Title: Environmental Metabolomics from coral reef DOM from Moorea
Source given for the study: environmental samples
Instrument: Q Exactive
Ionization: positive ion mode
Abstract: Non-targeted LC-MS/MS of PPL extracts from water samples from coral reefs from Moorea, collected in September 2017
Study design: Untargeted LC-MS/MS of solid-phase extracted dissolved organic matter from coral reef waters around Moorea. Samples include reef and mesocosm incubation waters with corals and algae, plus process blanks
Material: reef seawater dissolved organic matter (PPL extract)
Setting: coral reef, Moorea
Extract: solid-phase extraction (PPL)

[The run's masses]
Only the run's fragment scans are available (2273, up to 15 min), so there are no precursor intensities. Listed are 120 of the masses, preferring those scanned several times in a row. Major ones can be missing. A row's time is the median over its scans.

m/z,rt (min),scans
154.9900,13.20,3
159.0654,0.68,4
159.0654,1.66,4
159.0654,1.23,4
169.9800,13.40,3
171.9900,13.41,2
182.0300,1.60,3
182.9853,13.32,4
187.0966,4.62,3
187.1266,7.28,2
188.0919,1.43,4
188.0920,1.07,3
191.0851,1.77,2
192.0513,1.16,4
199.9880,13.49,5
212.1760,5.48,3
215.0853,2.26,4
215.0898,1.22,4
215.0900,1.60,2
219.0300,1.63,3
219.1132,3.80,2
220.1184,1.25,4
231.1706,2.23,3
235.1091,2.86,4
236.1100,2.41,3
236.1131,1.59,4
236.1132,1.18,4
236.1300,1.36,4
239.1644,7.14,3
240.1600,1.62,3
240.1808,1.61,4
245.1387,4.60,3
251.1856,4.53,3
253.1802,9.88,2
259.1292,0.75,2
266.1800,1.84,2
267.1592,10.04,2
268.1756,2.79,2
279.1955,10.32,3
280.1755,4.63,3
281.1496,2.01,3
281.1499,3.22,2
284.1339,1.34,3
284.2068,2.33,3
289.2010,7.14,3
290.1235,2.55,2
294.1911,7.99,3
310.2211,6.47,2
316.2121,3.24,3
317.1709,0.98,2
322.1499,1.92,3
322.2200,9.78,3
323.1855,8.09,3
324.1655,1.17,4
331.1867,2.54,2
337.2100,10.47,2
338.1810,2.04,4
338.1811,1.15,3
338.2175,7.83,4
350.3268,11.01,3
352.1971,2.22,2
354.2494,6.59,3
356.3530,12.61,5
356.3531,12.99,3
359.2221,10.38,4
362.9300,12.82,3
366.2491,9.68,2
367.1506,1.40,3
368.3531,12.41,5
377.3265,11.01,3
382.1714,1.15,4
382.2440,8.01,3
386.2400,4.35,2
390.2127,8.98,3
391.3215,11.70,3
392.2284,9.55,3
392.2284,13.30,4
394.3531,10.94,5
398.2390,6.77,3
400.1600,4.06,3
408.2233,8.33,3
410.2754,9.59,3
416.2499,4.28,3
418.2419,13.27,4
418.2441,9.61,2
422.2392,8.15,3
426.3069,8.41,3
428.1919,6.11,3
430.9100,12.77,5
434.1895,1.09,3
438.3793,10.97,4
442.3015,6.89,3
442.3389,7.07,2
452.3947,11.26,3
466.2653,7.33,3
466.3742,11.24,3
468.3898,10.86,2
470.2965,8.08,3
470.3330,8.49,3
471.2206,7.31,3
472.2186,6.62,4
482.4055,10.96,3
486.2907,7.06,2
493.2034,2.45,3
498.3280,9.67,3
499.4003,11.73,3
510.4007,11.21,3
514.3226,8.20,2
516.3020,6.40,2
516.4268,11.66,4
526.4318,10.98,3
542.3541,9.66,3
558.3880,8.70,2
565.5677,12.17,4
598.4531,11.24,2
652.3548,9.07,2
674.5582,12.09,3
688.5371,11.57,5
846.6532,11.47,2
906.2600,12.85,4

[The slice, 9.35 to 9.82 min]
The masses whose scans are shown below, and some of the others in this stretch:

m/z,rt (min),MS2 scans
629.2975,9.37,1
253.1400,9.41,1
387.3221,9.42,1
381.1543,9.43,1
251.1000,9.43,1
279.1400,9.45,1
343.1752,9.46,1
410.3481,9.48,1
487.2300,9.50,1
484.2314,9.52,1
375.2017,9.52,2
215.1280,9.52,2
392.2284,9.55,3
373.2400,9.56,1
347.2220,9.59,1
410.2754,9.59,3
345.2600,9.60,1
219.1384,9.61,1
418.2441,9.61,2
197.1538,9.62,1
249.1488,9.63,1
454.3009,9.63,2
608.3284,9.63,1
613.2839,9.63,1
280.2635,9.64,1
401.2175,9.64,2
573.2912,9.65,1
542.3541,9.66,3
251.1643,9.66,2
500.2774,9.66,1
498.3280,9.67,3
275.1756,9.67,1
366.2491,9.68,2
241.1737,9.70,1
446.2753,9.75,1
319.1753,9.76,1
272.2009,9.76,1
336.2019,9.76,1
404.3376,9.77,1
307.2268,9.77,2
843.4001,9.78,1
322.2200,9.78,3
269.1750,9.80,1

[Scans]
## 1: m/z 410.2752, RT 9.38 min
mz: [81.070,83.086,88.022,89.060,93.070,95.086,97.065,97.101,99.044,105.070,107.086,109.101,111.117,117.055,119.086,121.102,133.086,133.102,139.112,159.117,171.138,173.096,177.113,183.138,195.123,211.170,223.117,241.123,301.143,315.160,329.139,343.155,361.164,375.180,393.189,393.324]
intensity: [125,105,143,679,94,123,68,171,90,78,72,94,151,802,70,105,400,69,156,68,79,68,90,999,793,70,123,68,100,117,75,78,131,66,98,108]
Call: Likely formula C19H36O8 ([M+NH4]+, ion C19H40NO8+). Estimated probability 0.81.
Assigned peaks:
m/z 211.170 C13H23O2+
m/z 195.123 C8H19O5+
m/z 183.138 C11H19O2+
m/z 177.113 C8H17O4+
m/z 173.096 C12H13O+
m/z 171.138 C10H19O2+
m/z 159.117 C12H15+
m/z 139.112 C9H15O+
m/z 133.102 C10H13+
m/z 133.086 C6H13O3+
m/z 121.102 C9H13+
m/z 119.086 C9H11+
m/z 117.055 C5H9O3+
m/z 111.117 C8H15+
m/z 109.101 C8H13+
m/z 107.086 C8H11+
m/z 105.070 C8H9+
m/z 99.044 C5H7O2+
m/z 97.101 C7H13+
m/z 97.065 C6H9O+
m/z 95.086 C7H11+
m/z 93.070 C7H9+
m/z 89.060 C4H9O2+
m/z 83.086 C6H11+
m/z 81.070 C6H9+

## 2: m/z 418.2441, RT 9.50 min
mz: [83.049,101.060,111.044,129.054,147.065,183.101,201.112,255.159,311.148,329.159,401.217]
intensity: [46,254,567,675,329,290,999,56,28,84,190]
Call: The ion is C20H36NO8+. Estimated probability 1.00.
Assigned peaks:
m/z 401.217 C20H33O8+ (loss of NH3)
m/z 329.159 C16H25O7+ (loss of C4H11NO)
m/z 255.159 C14H23O4+
m/z 201.112 C10H17O4+
m/z 183.101 C10H15O3+
m/z 147.065 C6H11O4+
m/z 129.054 C6H9O3+
m/z 111.044 C6H7O2+
m/z 101.060 C5H9O2+
m/z 83.049 C5H7O+

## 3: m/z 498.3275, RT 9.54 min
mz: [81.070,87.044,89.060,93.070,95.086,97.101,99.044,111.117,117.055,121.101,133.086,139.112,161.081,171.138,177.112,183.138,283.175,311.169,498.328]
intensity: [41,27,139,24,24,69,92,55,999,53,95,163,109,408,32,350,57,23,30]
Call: Likely formula C23H44O10 ([M+NH4]+, ion C23H48NO10+). Estimated probability 0.99.
Assigned peaks:
m/z 498.328 C23H48NO10+ (precursor)
m/z 283.175 C12H27O7+
m/z 183.138 C11H19O2+
m/z 171.138 C10H19O2+
m/z 161.081 C7H13O4+
m/z 139.112 C9H15O+
m/z 133.086 C6H13O3+
m/z 121.101 C9H13+
m/z 117.055 C5H9O3+
m/z 111.117 C8H15+
m/z 99.044 C5H7O2+
m/z 97.101 C7H13+
m/z 89.060 C4H9O2+
m/z 81.070 C6H9+

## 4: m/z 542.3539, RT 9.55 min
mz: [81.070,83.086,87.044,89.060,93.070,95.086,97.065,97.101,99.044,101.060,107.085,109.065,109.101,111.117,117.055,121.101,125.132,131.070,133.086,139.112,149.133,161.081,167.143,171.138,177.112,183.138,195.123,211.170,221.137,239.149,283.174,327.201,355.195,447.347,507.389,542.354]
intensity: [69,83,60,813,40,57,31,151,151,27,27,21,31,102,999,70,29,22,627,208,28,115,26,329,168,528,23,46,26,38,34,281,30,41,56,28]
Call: Likely formula C25H48O11 ([M+NH4]+, ion C25H52NO11+). Estimated probability 0.98.
Assigned peaks:
m/z 542.354 C25H52NO11+ (precursor)
m/z 327.201 C14H31O8+
m/z 211.170 C13H23O2+
m/z 183.138 C11H19O2+
m/z 177.112 C8H17O4+
m/z 171.138 C10H19O2+
m/z 161.081 C7H13O4+
m/z 139.112 C9H15O+
m/z 133.086 C6H13O3+
m/z 121.101 C9H13+
m/z 117.055 C5H9O3+
m/z 111.117 C8H15+
m/z 99.044 C5H7O2+
m/z 97.101 C7H13+
m/z 95.086 C7H11+
m/z 93.070 C7H9+
m/z 89.060 C4H9O2+
m/z 87.044 C4H7O2+
m/z 83.086 C6H11+
m/z 81.070 C6H9+

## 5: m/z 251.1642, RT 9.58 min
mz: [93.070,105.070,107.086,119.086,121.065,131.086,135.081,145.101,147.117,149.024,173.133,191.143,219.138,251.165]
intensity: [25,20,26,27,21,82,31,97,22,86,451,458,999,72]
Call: Likely formula C15H22O3 ([M+H]+, ion C15H23O3+). Estimated probability 0.95.
Assigned peaks:
m/z 251.165 C15H23O3+ (precursor)
m/z 219.138 C14H19O2+ (loss of CH4O)
m/z 191.143 C13H19O+ (loss of C2H4O2)
m/z 173.133 C13H17+ (loss of C2H6O3)
m/z 145.101 C11H13+
m/z 131.086 C10H11+
Chance of each structure for C15H22O3 [M+H]+:
C=C1C2CCC(C)(C)C1CCC(=O)C2C(=O)OC 0.06
3-(2-adamantyl)-2-(methoxymethyl)prop-2-enoic acid, COCC(=CC1C2CC3CC(C2)CC1C3)C(=O)O 0.04
something else 0.90

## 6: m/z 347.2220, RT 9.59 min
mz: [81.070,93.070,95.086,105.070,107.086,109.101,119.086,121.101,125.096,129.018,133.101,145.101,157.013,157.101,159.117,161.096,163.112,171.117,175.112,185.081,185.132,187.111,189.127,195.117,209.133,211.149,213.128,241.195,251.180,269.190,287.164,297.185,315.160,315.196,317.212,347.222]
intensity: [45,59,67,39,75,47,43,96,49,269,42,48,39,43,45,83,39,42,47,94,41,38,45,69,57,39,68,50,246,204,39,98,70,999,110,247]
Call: Likely formula C21H30O4 ([M+H]+, ion C21H31O4+). Estimated probability 0.94.
Assigned peaks:
m/z 347.222 C21H31O4+ (precursor)
m/z 317.212 C20H29O3+ (loss of CH2O)
m/z 315.196 C20H27O3+ (loss of CH4O)
m/z 297.185 C20H25O2+
m/z 269.190 C19H25O+ (loss of C2H6O3)
m/z 251.180 C19H23+
m/z 241.195 C18H25+
m/z 213.128 C15H17O+
m/z 189.127 C13H17O+
m/z 185.132 C14H17+
m/z 185.081 C9H13O4+
m/z 175.112 C12H15O+
m/z 171.117 C13H15+
m/z 161.096 C11H13O+
m/z 159.117 C12H15+
m/z 157.101 C12H13+
m/z 145.101 C11H13+
m/z 133.101 C10H13+
m/z 129.018 C5H5O4+
m/z 125.096 C8H13O+
m/z 121.101 C9H13+
m/z 119.086 C9H11+
m/z 109.101 C8H13+
m/z 107.086 C8H11+
m/z 95.086 C7H11+
m/z 93.070 C7H9+
m/z 81.070 C6H9+

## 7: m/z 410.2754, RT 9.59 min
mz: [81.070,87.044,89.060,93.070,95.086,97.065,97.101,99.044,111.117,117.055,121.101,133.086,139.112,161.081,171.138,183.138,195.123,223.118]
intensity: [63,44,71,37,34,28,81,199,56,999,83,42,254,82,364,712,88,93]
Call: Likely formula C19H36O8 ([M+NH4]+, ion C19H40NO8+). Estimated probability 0.88.
Assigned peaks:
m/z 223.118 C9H19O6+
m/z 195.123 C8H19O5+
m/z 183.138 C11H19O2+
m/z 171.138 C10H19O2+
m/z 161.081 C7H13O4+
m/z 139.112 C9H15O+
m/z 133.086 C6H13O3+
m/z 121.101 C9H13+
m/z 117.055 C5H9O3+
m/z 111.117 C8H15+
m/z 99.044 C5H7O2+
m/z 97.101 C7H13+
m/z 89.060 C4H9O2+
m/z 87.044 C4H7O2+
m/z 81.070 C6H9+

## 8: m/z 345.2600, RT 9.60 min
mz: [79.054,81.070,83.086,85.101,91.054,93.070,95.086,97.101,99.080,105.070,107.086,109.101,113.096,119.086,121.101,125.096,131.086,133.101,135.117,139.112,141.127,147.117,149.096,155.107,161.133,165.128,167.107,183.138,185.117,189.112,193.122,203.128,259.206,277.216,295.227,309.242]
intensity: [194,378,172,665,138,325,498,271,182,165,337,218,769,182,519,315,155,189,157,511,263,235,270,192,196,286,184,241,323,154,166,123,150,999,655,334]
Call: Small ions: 161.133 C12H17+, 147.117 C11H15+, 141.127 C9H17O+, 139.112 C9H15O+, 135.117 C10H15+, 133.101 C10H13+, 131.086 C10H11+, 125.096 C8H13O+, 121.101 C9H13+, 119.086 C9H11+, 113.096 C7H13O+, 109.101 C8H13+, 107.086 C8H11+, 105.070 C8H9+, 99.080 C6H11O+, 97.101 C7H13+, 95.086 C7H11+, 93.070 C7H9+, 91.054 C7H7+, 85.101 C6H13+, 83.086 C6H11+, 81.070 C6H9+, 79.054 C6H7+. No confident formula. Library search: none.

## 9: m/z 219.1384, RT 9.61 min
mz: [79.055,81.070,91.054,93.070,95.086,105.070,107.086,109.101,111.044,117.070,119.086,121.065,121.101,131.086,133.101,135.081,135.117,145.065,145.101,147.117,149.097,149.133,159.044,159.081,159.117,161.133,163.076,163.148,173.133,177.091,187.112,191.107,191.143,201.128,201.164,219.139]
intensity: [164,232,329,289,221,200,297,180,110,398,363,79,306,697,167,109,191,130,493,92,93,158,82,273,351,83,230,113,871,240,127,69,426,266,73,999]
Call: The ion is C14H19O2+. Estimated probability 1.00.
Assigned peaks:
m/z 219.139 C14H19O2+ (precursor)
m/z 201.128 C14H17O+ (loss of H2O)
m/z 191.143 C13H19O+ (loss of CO)
m/z 191.107 C12H15O2+ (loss of C2H4)
m/z 187.112 C13H15O+ (loss of CH4O)
m/z 177.091 C11H13O2+ (loss of C3H6)
m/z 173.133 C13H17+ (loss of CH2O2)
m/z 163.148 C12H19+ (loss of C2O2)
m/z 163.076 C10H11O2+ (loss of C4H8)
m/z 161.133 C12H17+ (loss of C2H2O2)
m/z 159.117 C12H15+ (loss of C2H4O2)
m/z 159.081 C11H11O+ (loss of C3H8O)
m/z 149.133 C11H17+ (loss of C3H2O2)
m/z 149.097 C10H13O+ (loss of C4H6O)
m/z 147.117 C11H15+ (loss of C3H4O2)
m/z 145.101 C11H13+ (loss of C3H6O2)
m/z 145.065 C10H9O+ (loss of C4H10O)
m/z 135.117 C10H15+ (loss of C4H4O2)
m/z 135.081 C9H11O+ (loss of C5H8O)
m/z 133.101 C10H13+ (loss of C4H6O2)
m/z 131.086 C10H11+ (loss of C4H8O2)
m/z 121.101 C9H13+ (loss of C5H6O2)
m/z 121.065 C8H9O+ (loss of C6H10O)
m/z 119.086 C9H11+
m/z 117.070 C9H9+
m/z 111.044 C6H7O2+
m/z 109.101 C8H13+
m/z 107.086 C8H11+
m/z 105.070 C8H9+
m/z 95.086 C7H11+
m/z 93.070 C7H9+
m/z 91.054 C7H7+
m/z 81.070 C6H9+
m/z 79.055 C6H7+

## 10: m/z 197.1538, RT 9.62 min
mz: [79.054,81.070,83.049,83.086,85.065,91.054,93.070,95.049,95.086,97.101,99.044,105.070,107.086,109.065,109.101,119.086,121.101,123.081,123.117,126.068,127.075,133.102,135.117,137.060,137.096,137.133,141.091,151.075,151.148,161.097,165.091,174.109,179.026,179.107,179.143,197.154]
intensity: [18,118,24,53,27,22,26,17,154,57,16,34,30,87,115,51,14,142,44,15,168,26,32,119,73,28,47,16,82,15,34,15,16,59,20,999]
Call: The ion is C12H21O2+. Estimated probability 1.00.
Assigned peaks:
m/z 197.154 C12H21O2+ (precursor)
m/z 179.143 C12H19O+ (loss of H2O)
m/z 151.148 C11H19+ (loss of CH2O2)
m/z 141.091 C8H13O2+ (loss of C4H8)
m/z 137.133 C10H17+ (loss of C2H4O2)
m/z 137.096 C9H13O+ (loss of C3H8O)
m/z 135.117 C10H15+ (loss of C2H6O2)
m/z 133.102 C10H13+
m/z 127.075 C7H11O2+ (loss of C5H10)
m/z 123.117 C9H15+ (loss of C3H6O2)
m/z 123.081 C8H11O+ (loss of C4H10O)
m/z 121.101 C9H13+ (loss of C3H8O2)
m/z 119.086 C9H11+
m/z 109.101 C8H13+ (loss of C4H8O2)
m/z 109.065 C7H9O+ (loss of C5H12O)
m/z 107.086 C8H11+ (loss of C4H10O2)
m/z 105.070 C8H9+
m/z 99.044 C5H7O2+ (loss of C7H14)
m/z 97.101 C7H13+
m/z 95.086 C7H11+
m/z 95.049 C6H7O+
m/z 93.070 C7H9+
m/z 91.054 C7H7+
m/z 85.065 C5H9O+
m/z 83.086 C6H11+
m/z 83.049 C5H7O+
m/z 81.070 C6H9+
m/z 79.054 C6H7+

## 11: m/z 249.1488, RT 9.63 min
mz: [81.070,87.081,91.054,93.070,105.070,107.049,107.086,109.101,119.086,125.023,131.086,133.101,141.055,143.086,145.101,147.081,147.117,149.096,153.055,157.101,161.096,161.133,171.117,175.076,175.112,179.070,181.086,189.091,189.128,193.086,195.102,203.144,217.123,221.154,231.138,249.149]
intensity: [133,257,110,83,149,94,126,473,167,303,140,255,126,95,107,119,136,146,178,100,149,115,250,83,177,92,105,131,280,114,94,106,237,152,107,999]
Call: The ion is C15H21O3+. Estimated probability 0.99.
Assigned peaks:
m/z 249.149 C15H21O3+ (precursor)
m/z 231.138 C15H19O2+ (loss of H2O)
m/z 221.154 C14H21O2+ (loss of CO)
m/z 217.123 C14H17O2+ (loss of CH4O)
m/z 203.144 C14H19O+ (loss of CH2O2)
m/z 195.102 C11H15O3+ (loss of C4H6)
m/z 193.086 C11H13O3+ (loss of C4H8)
m/z 189.128 C13H17O+ (loss of C2H4O2)
m/z 189.091 C12H13O2+ (loss of C3H8O)
m/z 181.086 C10H13O3+ (loss of C5H8)
m/z 179.070 C10H11O3+ (loss of C5H10)
m/z 175.112 C12H15O+ (loss of C3H6O2)
m/z 175.076 C11H11O2+ (loss of C4H10O)
m/z 171.117 C13H15+ (loss of C2H6O3)
m/z 161.133 C12H17+ (loss of C3H4O3)
m/z 161.096 C11H13O+ (loss of C4H8O2)
m/z 157.101 C12H13+ (loss of C3H8O3)
m/z 153.055 C8H9O3+ (loss of C7H12)
m/z 149.096 C10H13O+
m/z 147.117 C11H15+
m/z 147.081 C10H11O+
m/z 145.101 C11H13+
m/z 143.086 C11H11+
m/z 141.055 C7H9O3+
m/z 133.101 C10H13+
m/z 131.086 C10H11+
m/z 125.023 C6H5O3+
m/z 119.086 C9H11+
m/z 109.101 C8H13+
m/z 107.086 C8H11+
m/z 107.049 C7H7O+
m/z 105.070 C8H9+
m/z 93.070 C7H9+
m/z 91.054 C7H7+
m/z 87.081 C5H11O+
m/z 81.070 C6H9+
Chance of each structure for C15H20O3 [M+H]+:
CCC=C(C)C=C(C)c1oc(=O)cc(OC)c1C 0.13
CCC(C)C=C(C)C=Cc1cc(OC)cc(=O)o1 (in silico) 0.05
CCC=C(C)C=C(C)c1cc(OC)c(C)c(=O)o1 0.04
something else 0.78

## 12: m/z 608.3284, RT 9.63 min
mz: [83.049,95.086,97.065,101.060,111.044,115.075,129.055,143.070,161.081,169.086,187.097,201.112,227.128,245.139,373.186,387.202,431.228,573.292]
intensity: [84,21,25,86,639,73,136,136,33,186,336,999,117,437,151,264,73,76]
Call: Likely formula C28H46O13 ([M+NH4]+, ion C28H50NO13+). Estimated probability 0.99.
Assigned peaks:
m/z 573.292 C28H45O12+ (loss of H2O + NH3)
m/z 431.228 C21H35O9+
m/z 387.202 C19H31O8+
m/z 373.186 C18H29O8+
m/z 245.139 C12H21O5+
m/z 227.128 C12H19O4+
m/z 201.112 C10H17O4+
m/z 187.097 C9H15O4+
m/z 169.086 C9H13O3+
m/z 143.070 C7H11O3+
m/z 129.055 C6H9O3+
m/z 115.075 C6H11O2+
m/z 111.044 C6H7O2+
m/z 101.060 C5H9O2+
m/z 83.049 C5H7O+

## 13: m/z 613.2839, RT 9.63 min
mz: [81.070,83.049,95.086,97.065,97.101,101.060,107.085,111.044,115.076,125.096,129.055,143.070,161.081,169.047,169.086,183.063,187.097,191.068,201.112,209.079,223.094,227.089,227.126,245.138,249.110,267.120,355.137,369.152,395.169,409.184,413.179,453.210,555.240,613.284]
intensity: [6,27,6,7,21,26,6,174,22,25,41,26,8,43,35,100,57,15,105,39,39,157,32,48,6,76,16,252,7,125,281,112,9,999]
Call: Elutes with scan 12, and the two masses fit one molecule, C28H46O13, as [M+NH4]+ there and [M+Na]+ here. That would make the ion C28H46NaO13+.
Assigned peaks:
m/z 613.284 C28H46NaO13+ (precursor)
m/z 453.210 C21H34NaO9+
m/z 413.179 C18H30NaO9+
m/z 409.184 C19H30NaO8+
m/z 369.152 C16H26NaO8+
m/z 355.137 C15H24NaO8+
m/z 267.120 C12H20NaO5+
m/z 245.138 C12H21O5+
m/z 227.126 C10H20NaO4+
m/z 227.089 C9H16NaO5+
m/z 223.094 C10H16NaO4+
m/z 209.079 C9H14NaO4+
m/z 201.112 C10H17O4+
m/z 191.068 C9H12NaO3+
m/z 187.097 C9H15O4+
m/z 183.063 C7H12NaO4+
m/z 169.086 C9H13O3+
m/z 169.047 C6H10NaO4+
m/z 143.070 C7H11O3+
m/z 129.055 C6H9O3+
m/z 125.096 C8H13O+
m/z 115.076 C6H11O2+
m/z 111.044 C6H7O2+
m/z 101.060 C5H9O2+
m/z 97.101 C7H13+
m/z 83.049 C5H7O+

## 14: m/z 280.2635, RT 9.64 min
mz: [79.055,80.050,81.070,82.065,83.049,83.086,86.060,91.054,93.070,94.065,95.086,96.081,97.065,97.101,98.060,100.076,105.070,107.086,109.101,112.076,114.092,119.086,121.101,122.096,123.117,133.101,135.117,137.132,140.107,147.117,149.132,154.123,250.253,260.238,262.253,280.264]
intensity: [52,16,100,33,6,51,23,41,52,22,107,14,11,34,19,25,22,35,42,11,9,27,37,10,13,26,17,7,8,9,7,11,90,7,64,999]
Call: The ion is C18H34NO+. Estimated probability 0.98.
Assigned peaks:
m/z 280.264 C18H34NO+ (precursor)
m/z 262.253 C18H32N+ (loss of H2O)
m/z 250.253 C17H32N+ (loss of CH2O)
m/z 154.123 C9H16NO+
m/z 149.132 C11H17+
m/z 147.117 C11H15+
m/z 140.107 C8H14NO+
m/z 137.132 C10H17+
m/z 135.117 C10H15+
m/z 133.101 C10H13+
m/z 123.117 C9H15+
m/z 122.096 C8H12N+
m/z 121.101 C9H13+
m/z 119.086 C9H11+
m/z 114.092 C6H12NO+
m/z 112.076 C6H10NO+
m/z 109.101 C8H13+
m/z 107.086 C8H11+
m/z 105.070 C8H9+
m/z 100.076 C5H10NO+
m/z 98.060 C5H8NO+
m/z 97.101 C7H13+
m/z 97.065 C6H9O+
m/z 96.081 C6H10N+
m/z 95.086 C7H11+
m/z 94.065 C6H8N+
m/z 93.070 C7H9+
m/z 91.054 C7H7+
m/z 86.060 C4H8NO+
m/z 83.086 C6H11+
m/z 83.049 C5H7O+
m/z 82.065 C5H8N+
m/z 81.070 C6H9+
m/z 80.050 C5H6N+
m/z 79.055 C6H7+

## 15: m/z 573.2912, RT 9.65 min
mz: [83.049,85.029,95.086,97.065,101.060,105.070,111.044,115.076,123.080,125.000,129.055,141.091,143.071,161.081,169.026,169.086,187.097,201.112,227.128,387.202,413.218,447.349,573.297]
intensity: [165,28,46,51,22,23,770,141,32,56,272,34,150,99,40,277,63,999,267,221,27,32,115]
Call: Comes out with scan 12, and together they fit one molecule, C28H46O13, as [M+NH4]+ there and [M+H-H2O]+ here. So this ion is probably C28H45O12+.
Assigned peaks:
m/z 573.297 C28H45O12+ (precursor)
m/z 387.202 C19H31O8+
m/z 227.128 C12H19O4+
m/z 201.112 C10H17O4+
m/z 187.097 C9H15O4+
m/z 169.086 C9H13O3+
m/z 161.081 C7H13O4+
m/z 143.071 C7H11O3+
m/z 129.055 C6H9O3+
m/z 115.076 C6H11O2+
m/z 111.044 C6H7O2+
m/z 97.065 C6H9O+
m/z 95.086 C7H11+
m/z 83.049 C5H7O+

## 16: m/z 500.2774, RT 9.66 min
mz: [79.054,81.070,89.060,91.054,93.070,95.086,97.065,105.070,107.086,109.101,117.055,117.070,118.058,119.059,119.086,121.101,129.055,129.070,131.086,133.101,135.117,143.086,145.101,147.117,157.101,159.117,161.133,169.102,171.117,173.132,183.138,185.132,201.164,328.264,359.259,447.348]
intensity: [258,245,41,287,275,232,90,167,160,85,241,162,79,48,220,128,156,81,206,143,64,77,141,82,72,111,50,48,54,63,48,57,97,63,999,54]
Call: Lipid: LPE 20:5 (C25H42NO7P, [M+H]+). Double-bond position and branching are not determined.
Assigned peaks:
m/z 359.259 C23H35O3+
m/z 328.264 C22H34NO+
m/z 201.164 C15H21+
m/z 185.132 C14H17+
m/z 183.138 C11H19O2+
m/z 173.132 C13H17+
m/z 171.117 C13H15+
m/z 169.102 C13H13+
m/z 161.133 C12H17+
m/z 159.117 C12H15+
m/z 157.101 C12H13+
m/z 147.117 C11H15+
m/z 145.101 C11H13+
m/z 143.086 C11H11+
m/z 135.117 C10H15+
m/z 133.101 C10H13+
m/z 131.086 C10H11+
m/z 129.070 C10H9+
m/z 129.055 C6H9O3+
m/z 121.101 C9H13+
m/z 119.086 C9H11+
m/z 117.070 C9H9+
m/z 117.055 C5H9O3+
m/z 109.101 C8H13+
m/z 107.086 C8H11+
m/z 105.070 C8H9+
m/z 97.065 C6H9O+
m/z 95.086 C7H11+
m/z 93.070 C7H9+
m/z 91.054 C7H7+
m/z 81.070 C6H9+
m/z 79.054 C6H7+

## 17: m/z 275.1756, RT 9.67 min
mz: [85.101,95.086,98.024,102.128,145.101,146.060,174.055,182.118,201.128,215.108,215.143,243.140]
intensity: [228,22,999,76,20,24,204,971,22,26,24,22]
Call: Likely formula C16H22N2O2 ([M+H]+, ion C16H23N2O2+). Estimated probability 0.96. Class: Benzene and substituted derivatives.
Assigned peaks:
m/z 182.118 C10H16NO2+ (loss of C6H7N)
m/z 174.055 C10H8NO2+
m/z 102.128 C6H16N+
m/z 98.024 C4H4NO2+
m/z 85.101 C6H13+

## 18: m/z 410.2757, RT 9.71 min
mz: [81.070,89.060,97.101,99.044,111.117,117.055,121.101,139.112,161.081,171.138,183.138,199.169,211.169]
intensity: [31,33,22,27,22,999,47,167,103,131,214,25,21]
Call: Likely formula C19H36O8 ([M+NH4]+, ion C19H40NO8+). Estimated probability 0.87.
Assigned peaks:
m/z 183.138 C11H19O2+
m/z 171.138 C10H19O2+
m/z 161.081 C7H13O4+
m/z 139.112 C9H15O+
m/z 121.101 C9H13+
m/z 117.055 C5H9O3+

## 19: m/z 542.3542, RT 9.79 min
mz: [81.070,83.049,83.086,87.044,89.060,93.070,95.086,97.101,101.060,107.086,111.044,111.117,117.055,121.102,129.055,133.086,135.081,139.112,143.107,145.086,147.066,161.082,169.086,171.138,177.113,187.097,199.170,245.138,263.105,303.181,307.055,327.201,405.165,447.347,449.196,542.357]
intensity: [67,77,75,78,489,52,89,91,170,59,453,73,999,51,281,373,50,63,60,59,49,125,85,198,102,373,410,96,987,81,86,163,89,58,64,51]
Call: Tentative composition C25H52NO11+. Estimated probability 0.54.
Assigned peaks:
m/z 542.357 C25H52NO11+ (precursor)
m/z 327.201 C14H31O8+
m/z 245.138 C12H21O5+
m/z 199.170 C12H23O2+
m/z 187.097 C9H15O4+
m/z 177.113 C8H17O4+
m/z 171.138 C10H19O2+
m/z 169.086 C9H13O3+
m/z 161.082 C7H13O4+
m/z 147.066 C6H11O4+
m/z 145.086 C7H13O3+
m/z 143.107 C8H15O2+
m/z 139.112 C9H15O+
m/z 135.081 C9H11O+
m/z 133.086 C6H13O3+
m/z 129.055 C6H9O3+
m/z 121.102 C9H13+
m/z 117.055 C5H9O3+
m/z 111.117 C8H15+
m/z 111.044 C6H7O2+
m/z 107.086 C8H11+
m/z 101.060 C5H9O2+
m/z 97.101 C7H13+
m/z 95.086 C7H11+
m/z 93.070 C7H9+
m/z 89.060 C4H9O2+
m/z 87.044 C4H7O2+
m/z 83.086 C6H11+
m/z 83.049 C5H7O+
m/z 81.070 C6H9+

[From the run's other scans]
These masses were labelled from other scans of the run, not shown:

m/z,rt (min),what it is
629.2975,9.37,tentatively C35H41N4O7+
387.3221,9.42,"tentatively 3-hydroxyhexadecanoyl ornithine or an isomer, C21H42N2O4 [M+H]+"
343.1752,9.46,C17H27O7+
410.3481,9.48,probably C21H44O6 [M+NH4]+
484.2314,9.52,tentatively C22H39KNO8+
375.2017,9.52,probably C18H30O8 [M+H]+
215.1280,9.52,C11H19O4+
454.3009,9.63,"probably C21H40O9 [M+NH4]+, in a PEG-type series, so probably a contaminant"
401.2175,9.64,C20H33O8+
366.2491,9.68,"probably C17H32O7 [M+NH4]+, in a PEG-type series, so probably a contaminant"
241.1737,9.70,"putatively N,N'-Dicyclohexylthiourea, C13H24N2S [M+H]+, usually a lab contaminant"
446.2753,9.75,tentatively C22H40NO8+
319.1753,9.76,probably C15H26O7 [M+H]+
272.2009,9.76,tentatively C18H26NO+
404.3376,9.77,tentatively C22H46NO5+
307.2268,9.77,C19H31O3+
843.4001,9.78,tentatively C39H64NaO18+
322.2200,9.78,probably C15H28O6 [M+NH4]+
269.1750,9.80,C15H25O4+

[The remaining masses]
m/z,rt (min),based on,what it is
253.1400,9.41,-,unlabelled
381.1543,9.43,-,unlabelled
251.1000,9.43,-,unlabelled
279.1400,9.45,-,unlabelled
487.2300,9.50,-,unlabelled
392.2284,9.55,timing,probably [M+NH4]+ of the molecule that gives 375.2017 (C18H30O8)
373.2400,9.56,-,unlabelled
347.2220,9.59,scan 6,probably C21H30O4 [M+H]+
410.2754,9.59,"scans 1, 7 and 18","probably C19H36O8 [M+NH4]+, in a PEG-type series, so probably a contaminant"
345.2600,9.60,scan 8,unlabelled
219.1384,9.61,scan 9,C14H19O2+
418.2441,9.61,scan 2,C20H36NO8+
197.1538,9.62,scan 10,C12H21O2+
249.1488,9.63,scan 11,C15H21O3+
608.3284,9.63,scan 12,probably C28H46O13 [M+NH4]+
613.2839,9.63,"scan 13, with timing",probably [M+Na]+ of the molecule that gives 608.3284 (C28H46O13)
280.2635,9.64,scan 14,C18H34NO+
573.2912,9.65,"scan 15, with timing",probably [M+H-H2O]+ of the molecule that gives 608.3284 (C28H46O13)
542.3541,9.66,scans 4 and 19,"probably C25H48O11 [M+NH4]+, in a PEG-type series, so probably a contaminant"
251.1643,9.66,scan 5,probably C15H22O3 [M+H]+
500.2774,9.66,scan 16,"LPE 20:5, C25H42NO7P [M+H]+"
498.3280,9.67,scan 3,"probably C23H44O10 [M+NH4]+, in a PEG-type series, so probably a contaminant"
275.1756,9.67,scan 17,probably C16H22N2O2 [M+H]+
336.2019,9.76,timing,probably [M+NH4]+ of the molecule that gives 319.1753 (C15H26O7)

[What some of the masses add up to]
- At 9.52 min, 2 masses probably come from one molecule, C18H30O8: 375.2017 [M+H]+ and 392.2284 [M+NH4]+.
- At 9.63 min, 3 masses probably come from one molecule, C28H46O13: 608.3284 [M+NH4]+, 613.2839 [M+Na]+ and 573.2912 [M+H-H2O]+.
- At 9.76 min, 2 masses probably come from one molecule, C15H26O7: 319.1753 [M+H]+ and 336.2019 [M+NH4]+.